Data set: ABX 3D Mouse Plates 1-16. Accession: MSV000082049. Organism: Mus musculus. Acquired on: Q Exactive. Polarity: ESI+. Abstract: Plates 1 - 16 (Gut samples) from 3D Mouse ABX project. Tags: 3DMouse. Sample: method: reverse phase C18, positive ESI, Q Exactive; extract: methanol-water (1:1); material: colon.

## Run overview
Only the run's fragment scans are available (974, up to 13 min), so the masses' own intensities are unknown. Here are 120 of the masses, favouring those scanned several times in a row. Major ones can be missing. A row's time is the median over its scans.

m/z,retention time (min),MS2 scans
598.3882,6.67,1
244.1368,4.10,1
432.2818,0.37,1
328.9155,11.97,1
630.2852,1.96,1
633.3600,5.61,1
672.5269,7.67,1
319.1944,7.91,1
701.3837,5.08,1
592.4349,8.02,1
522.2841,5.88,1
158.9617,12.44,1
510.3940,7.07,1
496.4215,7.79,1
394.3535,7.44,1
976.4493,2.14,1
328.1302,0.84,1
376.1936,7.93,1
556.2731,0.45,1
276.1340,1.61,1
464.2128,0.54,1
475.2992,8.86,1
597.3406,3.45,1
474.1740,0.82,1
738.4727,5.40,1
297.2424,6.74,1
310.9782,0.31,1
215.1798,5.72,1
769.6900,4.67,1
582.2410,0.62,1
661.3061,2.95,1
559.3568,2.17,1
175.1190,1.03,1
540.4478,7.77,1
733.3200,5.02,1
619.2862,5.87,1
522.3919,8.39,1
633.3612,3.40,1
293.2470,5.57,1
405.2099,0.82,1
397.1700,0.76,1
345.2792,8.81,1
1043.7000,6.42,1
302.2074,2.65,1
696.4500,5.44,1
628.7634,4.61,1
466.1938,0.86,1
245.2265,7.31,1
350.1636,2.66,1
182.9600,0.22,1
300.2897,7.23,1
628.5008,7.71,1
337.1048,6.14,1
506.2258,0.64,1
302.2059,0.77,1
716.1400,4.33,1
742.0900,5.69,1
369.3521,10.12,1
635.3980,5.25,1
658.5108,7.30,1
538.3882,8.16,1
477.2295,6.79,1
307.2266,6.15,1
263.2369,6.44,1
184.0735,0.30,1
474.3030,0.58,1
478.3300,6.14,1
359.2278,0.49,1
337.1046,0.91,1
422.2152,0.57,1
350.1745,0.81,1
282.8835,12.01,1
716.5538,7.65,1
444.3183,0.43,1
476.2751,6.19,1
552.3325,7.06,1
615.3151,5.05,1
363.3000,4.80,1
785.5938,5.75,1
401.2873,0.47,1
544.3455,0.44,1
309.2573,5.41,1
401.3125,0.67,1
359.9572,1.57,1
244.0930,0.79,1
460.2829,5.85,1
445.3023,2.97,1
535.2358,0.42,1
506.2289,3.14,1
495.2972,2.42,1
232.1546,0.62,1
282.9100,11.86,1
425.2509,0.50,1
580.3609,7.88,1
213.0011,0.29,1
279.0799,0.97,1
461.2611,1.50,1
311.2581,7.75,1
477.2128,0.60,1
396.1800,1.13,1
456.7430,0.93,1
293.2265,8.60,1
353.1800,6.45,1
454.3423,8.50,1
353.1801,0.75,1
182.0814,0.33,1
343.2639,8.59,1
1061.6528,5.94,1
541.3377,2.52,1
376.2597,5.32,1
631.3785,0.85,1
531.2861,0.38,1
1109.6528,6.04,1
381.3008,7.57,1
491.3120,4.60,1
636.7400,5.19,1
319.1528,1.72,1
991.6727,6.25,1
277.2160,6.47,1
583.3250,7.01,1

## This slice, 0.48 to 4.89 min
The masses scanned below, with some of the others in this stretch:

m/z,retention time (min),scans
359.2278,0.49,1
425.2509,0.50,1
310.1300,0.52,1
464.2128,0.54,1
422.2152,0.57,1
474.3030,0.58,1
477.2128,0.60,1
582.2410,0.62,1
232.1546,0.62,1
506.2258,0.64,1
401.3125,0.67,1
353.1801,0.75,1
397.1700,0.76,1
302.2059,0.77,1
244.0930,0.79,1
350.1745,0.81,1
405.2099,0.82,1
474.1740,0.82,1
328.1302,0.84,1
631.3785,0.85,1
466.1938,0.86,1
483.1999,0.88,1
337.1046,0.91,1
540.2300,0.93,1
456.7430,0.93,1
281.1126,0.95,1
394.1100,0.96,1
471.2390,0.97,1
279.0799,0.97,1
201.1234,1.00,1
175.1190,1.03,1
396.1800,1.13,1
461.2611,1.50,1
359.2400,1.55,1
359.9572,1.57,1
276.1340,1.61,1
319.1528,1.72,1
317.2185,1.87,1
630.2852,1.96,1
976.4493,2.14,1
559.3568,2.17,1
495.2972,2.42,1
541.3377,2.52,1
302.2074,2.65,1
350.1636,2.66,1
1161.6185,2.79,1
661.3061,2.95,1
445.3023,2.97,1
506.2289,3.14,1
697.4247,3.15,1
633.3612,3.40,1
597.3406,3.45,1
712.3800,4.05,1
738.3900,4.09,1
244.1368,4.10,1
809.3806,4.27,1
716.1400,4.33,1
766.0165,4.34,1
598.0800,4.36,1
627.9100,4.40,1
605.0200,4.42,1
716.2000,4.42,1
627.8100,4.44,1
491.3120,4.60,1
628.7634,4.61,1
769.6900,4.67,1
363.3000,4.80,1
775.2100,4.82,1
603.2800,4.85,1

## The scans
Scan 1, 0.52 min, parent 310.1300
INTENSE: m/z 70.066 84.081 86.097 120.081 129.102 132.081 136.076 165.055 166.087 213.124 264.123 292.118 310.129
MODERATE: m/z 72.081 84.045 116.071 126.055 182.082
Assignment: Ion formula probably C15H20NO6+.
Annotated peaks:
70.066 C4H8N+
72.081 C4H10N+
84.045 C4H6NO+
84.081 C5H10N+
86.097 C5H12N+
116.071 C5H10NO2+
120.081 C8H10N+
126.055 C6H8NO2+
132.081 C9H10N+
136.076 C8H10NO+
165.055 C9H9O3+
166.087 C9H12NO2+
182.082 C9H12NO3+
264.123 C14H18NO4+ (CH2O2 lost)
292.118 C15H18NO5+ (H2O lost)
310.129 C15H20NO6+ precursor

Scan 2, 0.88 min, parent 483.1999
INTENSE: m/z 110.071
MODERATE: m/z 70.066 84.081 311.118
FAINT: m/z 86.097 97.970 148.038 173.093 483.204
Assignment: Ion C20H31N6O6S+, likely [M+H]+ of C20H30N6O6S; structure open. Likely class: Carboxylic acids and derivatives.
Candidates for C20H30N6O6S [M+H]+, with the chance of each:
CSCCC(NC(C)=O)C(=O)NC(Cc1cnc[nH]1)C(=O)N1CCCC1C(=O)NCC(=O)O (in silico): 0.23
other: 0.77
Annotated peaks:
70.066 C4H8N+
84.081 C5H10N+
110.071 C5H8N3+
173.093 C7H13N2O3+
311.118 C13H19N4O3S+
483.204 C20H31N6O6S+ precursor

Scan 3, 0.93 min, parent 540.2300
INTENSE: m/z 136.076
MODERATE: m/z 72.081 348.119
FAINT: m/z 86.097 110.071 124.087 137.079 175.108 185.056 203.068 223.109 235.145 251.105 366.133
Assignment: Ion C23H34N5O10+, likely [M+H]+ of C23H33N5O10; structure open. Likely class: Polypeptides.
Candidates for C23H33N5O10 [M+H]+, with the chance of each:
CC(C)C(NC(=O)C(Cc1ccc(O)cc1)NC(=O)C(CO)NC(=O)C(N)CC(=O)O)C(=O)NCC(=O)O (in silico): 0.16
other: 0.84
Annotated peaks:
72.081 C4H10N+
124.087 C6H10N3+
136.076 C8H10NO+
223.109 C11H15N2O3+
235.145 C13H19N2O2+
348.119 C16H18N3O6+

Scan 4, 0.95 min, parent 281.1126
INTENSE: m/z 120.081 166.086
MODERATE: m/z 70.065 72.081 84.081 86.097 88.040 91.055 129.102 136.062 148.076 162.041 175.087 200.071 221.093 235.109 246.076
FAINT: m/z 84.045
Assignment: Level 3: C13H16N2O5 | [M+H]+ | Asp-Phe or isomer | NC(CC(=O)O)C(O)=NC(Cc1ccccc1)C(=O)O. (Organic acids and derivatives / Carboxylic acids and derivatives).
Annotated peaks:
88.040 C3H6NO2+
91.055 C7H7+
120.081 C8H10N+
166.086 C9H12NO2+
175.087 C10H11N2O+
200.071 C12H10NO2+
221.093 C11H13N2O3+ (C2H4O2 lost)
235.109 C12H15N2O3+ (CH2O2 lost)
246.076 C13H12NO4+ (H2O + NH3 lost)

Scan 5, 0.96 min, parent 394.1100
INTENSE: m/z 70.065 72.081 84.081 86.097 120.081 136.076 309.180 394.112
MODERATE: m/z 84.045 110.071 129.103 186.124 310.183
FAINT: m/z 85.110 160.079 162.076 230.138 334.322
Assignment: Low-mass fragments fit 136.076 C8H10NO+, 129.103 C6H13N2O+, 120.081 C8H10N+, 110.071 C5H8N3+, 86.097 C5H12N+, 84.081 C5H10N+, 84.045 C4H6NO+, 72.081 C4H10N+, 70.065 C4H8N+.

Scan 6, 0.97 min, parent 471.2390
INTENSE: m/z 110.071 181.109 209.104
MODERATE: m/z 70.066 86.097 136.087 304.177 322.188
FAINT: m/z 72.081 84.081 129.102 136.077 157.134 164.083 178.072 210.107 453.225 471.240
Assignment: Ion C20H35N6O5S+, likely [M+H]+ of C20H34N6O5S; structure open. Likely class: Polypeptides.
Candidates for C20H34N6O5S [M+H]+, with the chance of each:
CSCCC(NC(=O)C(CC(C)C)NC(=O)C(C)NC(=O)C(N)Cc1cnc[nH]1)C(=O)O (in silico): 0.10
CCC(C)C(NC(=O)C(C)NC(=O)C(N)Cc1cnc[nH]1)C(=O)NC(CCSC)C(=O)O (in silico): 0.05
other: 0.85
Annotated peaks:
70.066 C4H8N+
86.097 C5H12N+
110.071 C5H8N3+
129.102 C6H13N2O+
136.087 C7H10N3+
157.134 C8H17N2O+
164.083 C8H10N3O+
181.109 C8H13N4O+
209.104 C9H13N4O2+
304.177 C15H22N5O2+
322.188 C15H24N5O3+
471.240 C20H35N6O5S+ precursor

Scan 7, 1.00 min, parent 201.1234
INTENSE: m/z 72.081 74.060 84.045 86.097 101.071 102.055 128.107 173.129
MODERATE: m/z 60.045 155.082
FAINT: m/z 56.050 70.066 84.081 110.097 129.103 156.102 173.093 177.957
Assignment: Ion C9H17N2O3+, likely [M+H]+ of C9H16N2O3; structure open. Likely class: Carboxylic acids and derivatives.
Candidates for C9H16N2O3 [M+H]+, with the chance of each:
Cyclo-(Ile-Ser), CCC(C)C1NC(=O)C(CO)NC1=O: 0.29
CC(C)CC1N=C(O)C(CO)N=C1O: 0.19
other: 0.52
Annotated peaks:
56.050 C3H6N+
60.045 C2H6NO+
70.066 C4H8N+
72.081 C4H10N+
74.060 C3H8NO+
84.045 C4H6NO+
84.081 C5H10N+
86.097 C5H12N+
101.071 C4H9N2O+
102.055 C4H8NO2+ (C5H9NO lost)
110.097 C7H12N+ (C2H5NO3 lost)
128.107 C7H14NO+ (C2H3NO2 lost)
129.103 C6H13N2O+ (C3H4O2 lost)
155.082 C7H11N2O2+ (C2H6O lost)
156.102 C8H14NO2+ (CH3NO lost)
173.093 C7H13N2O3+ (C2H4 lost)
173.129 C8H17N2O2+ (CO lost)

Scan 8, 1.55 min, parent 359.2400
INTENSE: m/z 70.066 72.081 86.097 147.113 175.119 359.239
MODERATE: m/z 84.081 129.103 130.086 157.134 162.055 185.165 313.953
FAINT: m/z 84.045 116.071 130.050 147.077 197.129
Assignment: Ion C15H31N6O4+, likely [M+H]+ of C15H30N6O4; structure open. Likely class: Polypeptides.
Candidates for C15H30N6O4 [M+H]+, with the chance of each:
leucylalanylarginine, CC(C)CC(N)C(=O)NC(C)C(=O)NC(CCCN=C(N)N)C(=O)O: 0.06
alanylleucylarginine, CC(C)CC(NC(=O)C(C)N)C(=O)NC(CCCN=C(N)N)C(=O)O: 0.05
other: 0.89
Annotated peaks:
70.066 C4H8N+
72.081 C4H10N+
84.045 C4H6NO+
84.081 C5H10N+
86.097 C5H12N+
116.071 C5H10NO2+
129.103 C6H13N2O+
130.050 C5H8NO3+
130.086 C6H12NO2+
147.077 C5H11N2O3+
147.113 C6H15N2O2+
157.134 C8H17N2O+
162.055 C9H8NO2+
175.119 C6H15N4O2+
185.165 C10H21N2O+
197.129 C10H17N2O2+
359.239 C15H31N6O4+ precursor

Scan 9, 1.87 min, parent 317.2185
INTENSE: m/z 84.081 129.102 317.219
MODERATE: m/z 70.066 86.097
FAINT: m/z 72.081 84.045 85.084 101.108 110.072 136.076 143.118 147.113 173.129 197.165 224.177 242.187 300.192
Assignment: Ion C14H29N4O4+, likely [M+H]+ of C14H28N4O4; structure open. Likely class: Polypeptides.
Candidates for C14H28N4O4 [M+H]+, with the chance of each:
leucylglycyllysine, CC(C)CC(N)C(=O)NCC(=O)NC(CCCCN)C(=O)O: 0.15
isoleucylglycyllysine, CCC(C)C(N)C(=O)NCC(=O)NC(CCCCN)C(=O)O: 0.06
other: 0.79
Annotated peaks:
70.066 C4H8N+
72.081 C4H10N+
84.045 C4H6NO+
84.081 C5H10N+
86.097 C5H12N+
101.108 C5H13N2+
110.072 C5H8N3+
129.102 C6H13N2O+
147.113 C6H15N2O2+
173.129 C8H17N2O2+
197.165 C11H21N2O+
242.187 C12H24N3O2+ (C2H5NO2 lost)
317.219 C14H29N4O4+ precursor

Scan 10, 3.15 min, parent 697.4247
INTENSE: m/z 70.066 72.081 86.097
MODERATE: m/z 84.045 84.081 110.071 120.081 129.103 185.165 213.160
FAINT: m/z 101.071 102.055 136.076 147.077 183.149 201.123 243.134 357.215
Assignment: Low-mass fragments fit 147.077 C5H11N2O3+, 136.076 C8H10NO+, 129.103 C6H13N2O+, 120.081 C8H10N+, 110.071 C5H8N3+, 102.055 C4H8NO2+, 101.071 C4H9N2O+, 86.097 C5H12N+, 84.081 C5H10N+, 84.045 C4H6NO+, 72.081 C4H10N+, 70.066 C4H8N+.

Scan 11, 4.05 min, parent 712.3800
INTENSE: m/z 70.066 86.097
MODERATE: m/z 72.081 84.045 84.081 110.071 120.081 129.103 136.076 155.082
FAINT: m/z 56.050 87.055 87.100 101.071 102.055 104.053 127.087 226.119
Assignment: Low-mass fragments fit 155.082 C7H11N2O2+, 136.076 C8H10NO+, 129.103 C6H13N2O+, 127.087 C6H11N2O+, 120.081 C8H10N+, 110.071 C5H8N3+, 87.055 C3H7N2O+, 86.097 C5H12N+, 84.081 C5H10N+, 84.045 C4H6NO+, 72.081 C4H10N+, 70.066 C4H8N+, 56.050 C3H6N+.

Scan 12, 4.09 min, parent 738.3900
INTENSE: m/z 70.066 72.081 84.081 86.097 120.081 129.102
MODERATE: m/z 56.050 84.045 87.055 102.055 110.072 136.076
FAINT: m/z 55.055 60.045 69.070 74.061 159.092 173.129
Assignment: Low-mass fragments fit 173.129 C8H17N2O2+, 159.092 C10H11N2+, 136.076 C8H10NO+, 129.102 C6H13N2O+, 120.081 C8H10N+, 110.072 C5H8N3+, 102.055 C4H8NO2+, 87.055 C3H7N2O+, 86.097 C5H12N+, 84.081 C5H10N+, 84.045 C4H6NO+, 74.061 C3H8NO+, 72.081 C4H10N+, 70.066 C4H8N+, 69.070 C5H9+, 60.045 C2H6NO+, 56.050 C3H6N+, 55.055 C4H7+.

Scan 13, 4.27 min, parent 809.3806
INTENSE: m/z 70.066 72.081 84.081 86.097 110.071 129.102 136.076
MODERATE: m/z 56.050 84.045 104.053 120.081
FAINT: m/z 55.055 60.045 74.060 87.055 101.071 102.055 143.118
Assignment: Low-mass fragments fit 143.118 C7H15N2O+, 136.076 C8H10NO+, 129.102 C6H13N2O+, 120.081 C8H10N+, 110.071 C5H8N3+, 102.055 C4H8NO2+, 101.071 C4H9N2O+, 87.055 C3H7N2O+, 86.097 C5H12N+, 84.081 C5H10N+, 84.045 C4H6NO+, 74.060 C3H8NO+, 72.081 C4H10N+, 70.066 C4H8N+, 60.045 C2H6NO+, 56.050 C3H6N+, 55.055 C4H7+.

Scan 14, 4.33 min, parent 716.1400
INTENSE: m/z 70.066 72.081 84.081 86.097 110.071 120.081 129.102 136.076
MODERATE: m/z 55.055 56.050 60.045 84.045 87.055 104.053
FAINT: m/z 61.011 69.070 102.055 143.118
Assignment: Low-mass fragments fit 143.118 C7H15N2O+, 136.076 C8H10NO+, 129.102 C6H13N2O+, 120.081 C8H10N+, 110.071 C5H8N3+, 102.055 C4H8NO2+, 87.055 C3H7N2O+, 86.097 C5H12N+, 84.081 C5H10N+, 84.045 C4H6NO+, 72.081 C4H10N+, 70.066 C4H8N+, 69.070 C5H9+, 60.045 C2H6NO+, 56.050 C3H6N+, 55.055 C4H7+.

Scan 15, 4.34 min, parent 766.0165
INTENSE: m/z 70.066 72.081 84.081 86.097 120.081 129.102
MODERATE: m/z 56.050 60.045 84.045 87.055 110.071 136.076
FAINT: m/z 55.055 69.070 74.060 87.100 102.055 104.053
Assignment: Low-mass fragments fit 136.076 C8H10NO+, 129.102 C6H13N2O+, 120.081 C8H10N+, 110.071 C5H8N3+, 102.055 C4H8NO2+, 87.055 C3H7N2O+, 86.097 C5H12N+, 84.081 C5H10N+, 84.045 C4H6NO+, 72.081 C4H10N+, 70.066 C4H8N+, 69.070 C5H9+, 60.045 C2H6NO+, 56.050 C3H6N+, 55.055 C4H7+.

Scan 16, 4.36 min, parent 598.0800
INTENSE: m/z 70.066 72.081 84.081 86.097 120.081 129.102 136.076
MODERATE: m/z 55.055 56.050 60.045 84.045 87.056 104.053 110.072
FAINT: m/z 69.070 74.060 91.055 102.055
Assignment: Low-mass fragments fit 136.076 C8H10NO+, 129.102 C6H13N2O+, 120.081 C8H10N+, 110.072 C5H8N3+, 102.055 C4H8NO2+, 91.055 C7H7+, 87.056 C3H7N2O+, 86.097 C5H12N+, 84.081 C5H10N+, 84.045 C4H6NO+, 74.060 C3H8NO+, 72.081 C4H10N+, 70.066 C4H8N+, 69.070 C5H9+, 60.045 C2H6NO+, 56.050 C3H6N+, 55.055 C4H7+.

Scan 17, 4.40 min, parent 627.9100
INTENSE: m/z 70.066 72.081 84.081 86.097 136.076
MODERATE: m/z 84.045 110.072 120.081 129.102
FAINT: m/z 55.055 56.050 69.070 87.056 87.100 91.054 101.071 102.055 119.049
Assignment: Low-mass fragments fit 136.076 C8H10NO+, 129.102 C6H13N2O+, 120.081 C8H10N+, 110.072 C5H8N3+, 102.055 C4H8NO2+, 101.071 C4H9N2O+, 91.054 C7H7+, 86.097 C5H12N+, 84.081 C5H10N+, 84.045 C4H6NO+, 72.081 C4H10N+, 70.066 C4H8N+, 69.070 C5H9+, 56.050 C3H6N+, 55.055 C4H7+.

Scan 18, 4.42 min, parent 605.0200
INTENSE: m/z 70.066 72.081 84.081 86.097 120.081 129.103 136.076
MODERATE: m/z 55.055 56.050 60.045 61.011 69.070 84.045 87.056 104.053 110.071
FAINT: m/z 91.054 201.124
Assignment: Low-mass fragments fit 136.076 C8H10NO+, 129.103 C6H13N2O+, 120.081 C8H10N+, 110.071 C5H8N3+, 91.054 C7H7+, 87.056 C3H7N2O+, 86.097 C5H12N+, 84.081 C5H10N+, 84.045 C4H6NO+, 72.081 C4H10N+, 70.066 C4H8N+, 69.070 C5H9+, 60.045 C2H6NO+, 56.050 C3H6N+, 55.055 C4H7+.

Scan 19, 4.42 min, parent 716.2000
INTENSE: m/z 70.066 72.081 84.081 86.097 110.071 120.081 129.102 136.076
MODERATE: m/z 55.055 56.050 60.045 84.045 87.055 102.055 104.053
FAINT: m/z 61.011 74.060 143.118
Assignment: Low-mass fragments fit 143.118 C7H15N2O+, 136.076 C8H10NO+, 129.102 C6H13N2O+, 120.081 C8H10N+, 110.071 C5H8N3+, 102.055 C4H8NO2+, 87.055 C3H7N2O+, 86.097 C5H12N+, 84.081 C5H10N+, 84.045 C4H6NO+, 74.060 C3H8NO+, 72.081 C4H10N+, 70.066 C4H8N+, 60.045 C2H6NO+, 56.050 C3H6N+, 55.055 C4H7+. Tentative formulas, best first: C25H38N3O21+, score 0.37.

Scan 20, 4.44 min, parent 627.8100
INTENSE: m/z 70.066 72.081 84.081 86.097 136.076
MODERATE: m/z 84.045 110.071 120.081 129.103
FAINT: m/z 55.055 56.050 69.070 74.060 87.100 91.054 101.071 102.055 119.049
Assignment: Low-mass fragments fit 136.076 C8H10NO+, 129.103 C6H13N2O+, 120.081 C8H10N+, 110.071 C5H8N3+, 102.055 C4H8NO2+, 101.071 C4H9N2O+, 91.054 C7H7+, 86.097 C5H12N+, 84.081 C5H10N+, 84.045 C4H6NO+, 74.060 C3H8NO+, 72.081 C4H10N+, 70.066 C4H8N+, 69.070 C5H9+, 56.050 C3H6N+, 55.055 C4H7+.

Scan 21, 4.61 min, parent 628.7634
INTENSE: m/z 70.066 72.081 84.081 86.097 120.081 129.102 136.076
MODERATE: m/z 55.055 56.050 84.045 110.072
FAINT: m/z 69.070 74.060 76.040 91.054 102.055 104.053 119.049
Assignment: Low-mass fragments fit 136.076 C8H10NO+, 129.102 C6H13N2O+, 120.081 C8H10N+, 110.072 C5H8N3+, 102.055 C4H8NO2+, 91.054 C7H7+, 86.097 C5H12N+, 84.081 C5H10N+, 84.045 C4H6NO+, 76.040 C2H6NO2+, 74.060 C3H8NO+, 72.081 C4H10N+, 70.066 C4H8N+, 69.070 C5H9+, 56.050 C3H6N+, 55.055 C4H7+.

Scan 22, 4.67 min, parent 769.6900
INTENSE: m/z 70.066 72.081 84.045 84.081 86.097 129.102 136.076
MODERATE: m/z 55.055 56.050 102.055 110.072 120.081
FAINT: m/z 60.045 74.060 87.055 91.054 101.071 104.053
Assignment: Low-mass fragments fit 136.076 C8H10NO+, 129.102 C6H13N2O+, 120.081 C8H10N+, 110.072 C5H8N3+, 102.055 C4H8NO2+, 101.071 C4H9N2O+, 91.054 C7H7+, 87.055 C3H7N2O+, 86.097 C5H12N+, 84.081 C5H10N+, 84.045 C4H6NO+, 74.060 C3H8NO+, 72.081 C4H10N+, 70.066 C4H8N+, 60.045 C2H6NO+, 56.050 C3H6N+, 55.055 C4H7+.

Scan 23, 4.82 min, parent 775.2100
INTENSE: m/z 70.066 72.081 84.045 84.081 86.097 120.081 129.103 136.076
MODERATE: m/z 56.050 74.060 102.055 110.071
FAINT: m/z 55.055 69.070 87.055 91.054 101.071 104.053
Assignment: Low-mass fragments fit 136.076 C8H10NO+, 129.103 C6H13N2O+, 120.081 C8H10N+, 110.071 C5H8N3+, 102.055 C4H8NO2+, 101.071 C4H9N2O+, 91.054 C7H7+, 87.055 C3H7N2O+, 86.097 C5H12N+, 84.081 C5H10N+, 84.045 C4H6NO+, 74.060 C3H8NO+, 72.081 C4H10N+, 70.066 C4H8N+, 69.070 C5H9+, 56.050 C3H6N+, 55.055 C4H7+.

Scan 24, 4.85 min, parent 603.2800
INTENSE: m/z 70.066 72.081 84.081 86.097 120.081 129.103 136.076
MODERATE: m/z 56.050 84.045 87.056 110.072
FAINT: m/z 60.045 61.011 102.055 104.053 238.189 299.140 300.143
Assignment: Low-mass fragments fit 136.076 C8H10NO+, 129.103 C6H13N2O+, 120.081 C8H10N+, 110.072 C5H8N3+, 102.055 C4H8NO2+, 87.056 C3H7N2O+, 86.097 C5H12N+, 84.081 C5H10N+, 84.045 C4H6NO+, 72.081 C4H10N+, 70.066 C4H8N+, 60.045 C2H6NO+, 56.050 C3H6N+.

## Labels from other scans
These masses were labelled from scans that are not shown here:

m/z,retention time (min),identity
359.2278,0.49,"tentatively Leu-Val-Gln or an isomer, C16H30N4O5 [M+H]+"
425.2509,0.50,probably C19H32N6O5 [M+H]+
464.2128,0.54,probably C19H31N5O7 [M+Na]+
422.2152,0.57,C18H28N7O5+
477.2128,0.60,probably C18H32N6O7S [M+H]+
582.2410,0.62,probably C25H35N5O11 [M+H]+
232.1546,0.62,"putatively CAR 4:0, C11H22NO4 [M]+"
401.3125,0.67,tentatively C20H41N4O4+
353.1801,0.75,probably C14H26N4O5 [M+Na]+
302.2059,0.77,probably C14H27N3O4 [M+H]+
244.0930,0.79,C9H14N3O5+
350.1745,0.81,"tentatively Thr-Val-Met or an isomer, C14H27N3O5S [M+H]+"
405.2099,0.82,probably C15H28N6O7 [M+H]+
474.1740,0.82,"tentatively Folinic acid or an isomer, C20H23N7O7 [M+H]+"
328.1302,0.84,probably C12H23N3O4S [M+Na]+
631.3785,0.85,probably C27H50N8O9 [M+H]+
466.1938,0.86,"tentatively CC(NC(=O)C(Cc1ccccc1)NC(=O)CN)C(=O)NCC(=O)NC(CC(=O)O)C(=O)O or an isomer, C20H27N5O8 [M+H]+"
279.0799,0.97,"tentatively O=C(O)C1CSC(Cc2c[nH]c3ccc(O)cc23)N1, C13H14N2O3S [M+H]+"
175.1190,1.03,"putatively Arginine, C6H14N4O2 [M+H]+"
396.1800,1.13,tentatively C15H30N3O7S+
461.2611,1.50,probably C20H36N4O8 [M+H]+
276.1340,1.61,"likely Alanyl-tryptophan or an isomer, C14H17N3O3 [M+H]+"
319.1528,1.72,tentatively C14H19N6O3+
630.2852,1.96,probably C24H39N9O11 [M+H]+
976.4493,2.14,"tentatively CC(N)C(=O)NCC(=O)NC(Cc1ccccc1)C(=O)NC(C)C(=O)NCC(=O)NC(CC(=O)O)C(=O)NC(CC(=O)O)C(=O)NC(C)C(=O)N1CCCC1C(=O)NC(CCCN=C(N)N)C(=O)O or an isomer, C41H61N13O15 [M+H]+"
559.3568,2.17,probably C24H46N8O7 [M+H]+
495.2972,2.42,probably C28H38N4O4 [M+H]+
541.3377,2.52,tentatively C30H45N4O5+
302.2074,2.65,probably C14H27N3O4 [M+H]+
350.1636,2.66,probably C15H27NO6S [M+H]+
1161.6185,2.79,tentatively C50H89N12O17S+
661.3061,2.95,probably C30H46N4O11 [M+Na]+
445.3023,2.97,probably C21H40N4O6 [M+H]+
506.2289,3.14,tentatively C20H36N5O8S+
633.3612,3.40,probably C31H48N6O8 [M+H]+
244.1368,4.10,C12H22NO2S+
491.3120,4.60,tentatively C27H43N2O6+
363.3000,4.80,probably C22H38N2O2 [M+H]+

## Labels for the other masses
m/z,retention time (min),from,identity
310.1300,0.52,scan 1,tentatively C15H20NO6+
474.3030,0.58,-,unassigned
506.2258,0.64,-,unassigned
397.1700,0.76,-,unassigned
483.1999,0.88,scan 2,probably C20H30N6O6S [M+H]+
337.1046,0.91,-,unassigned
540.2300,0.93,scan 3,probably C23H33N5O10 [M+H]+
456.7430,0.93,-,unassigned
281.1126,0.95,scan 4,"tentatively Asp-Phe or an isomer, C13H16N2O5 [M+H]+"
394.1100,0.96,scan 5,unassigned
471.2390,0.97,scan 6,probably C20H34N6O5S [M+H]+
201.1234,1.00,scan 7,probably C9H16N2O3 [M+H]+
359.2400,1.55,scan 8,probably C15H30N6O4 [M+H]+
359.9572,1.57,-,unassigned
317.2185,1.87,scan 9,probably C14H28N4O4 [M+H]+
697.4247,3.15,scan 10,unassigned
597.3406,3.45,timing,probably [M+H-2H2O]+ of the molecule that gives 633.3612 (C31H48N6O8)
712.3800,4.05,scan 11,unassigned
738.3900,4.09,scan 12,unassigned
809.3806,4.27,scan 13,unassigned
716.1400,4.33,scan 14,unassigned
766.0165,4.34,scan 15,unassigned
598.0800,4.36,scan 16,unassigned
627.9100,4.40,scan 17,unassigned
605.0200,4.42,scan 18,unassigned
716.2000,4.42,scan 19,unassigned
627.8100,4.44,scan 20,unassigned
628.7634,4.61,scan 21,unassigned
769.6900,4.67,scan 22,unassigned
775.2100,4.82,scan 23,unassigned
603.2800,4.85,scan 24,unassigned

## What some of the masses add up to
- At 3.40 min, 2 masses probably come from one molecule, C31H48N6O8: 633.3612 [M+H]+ and 597.3406 [M+H-2H2O]+.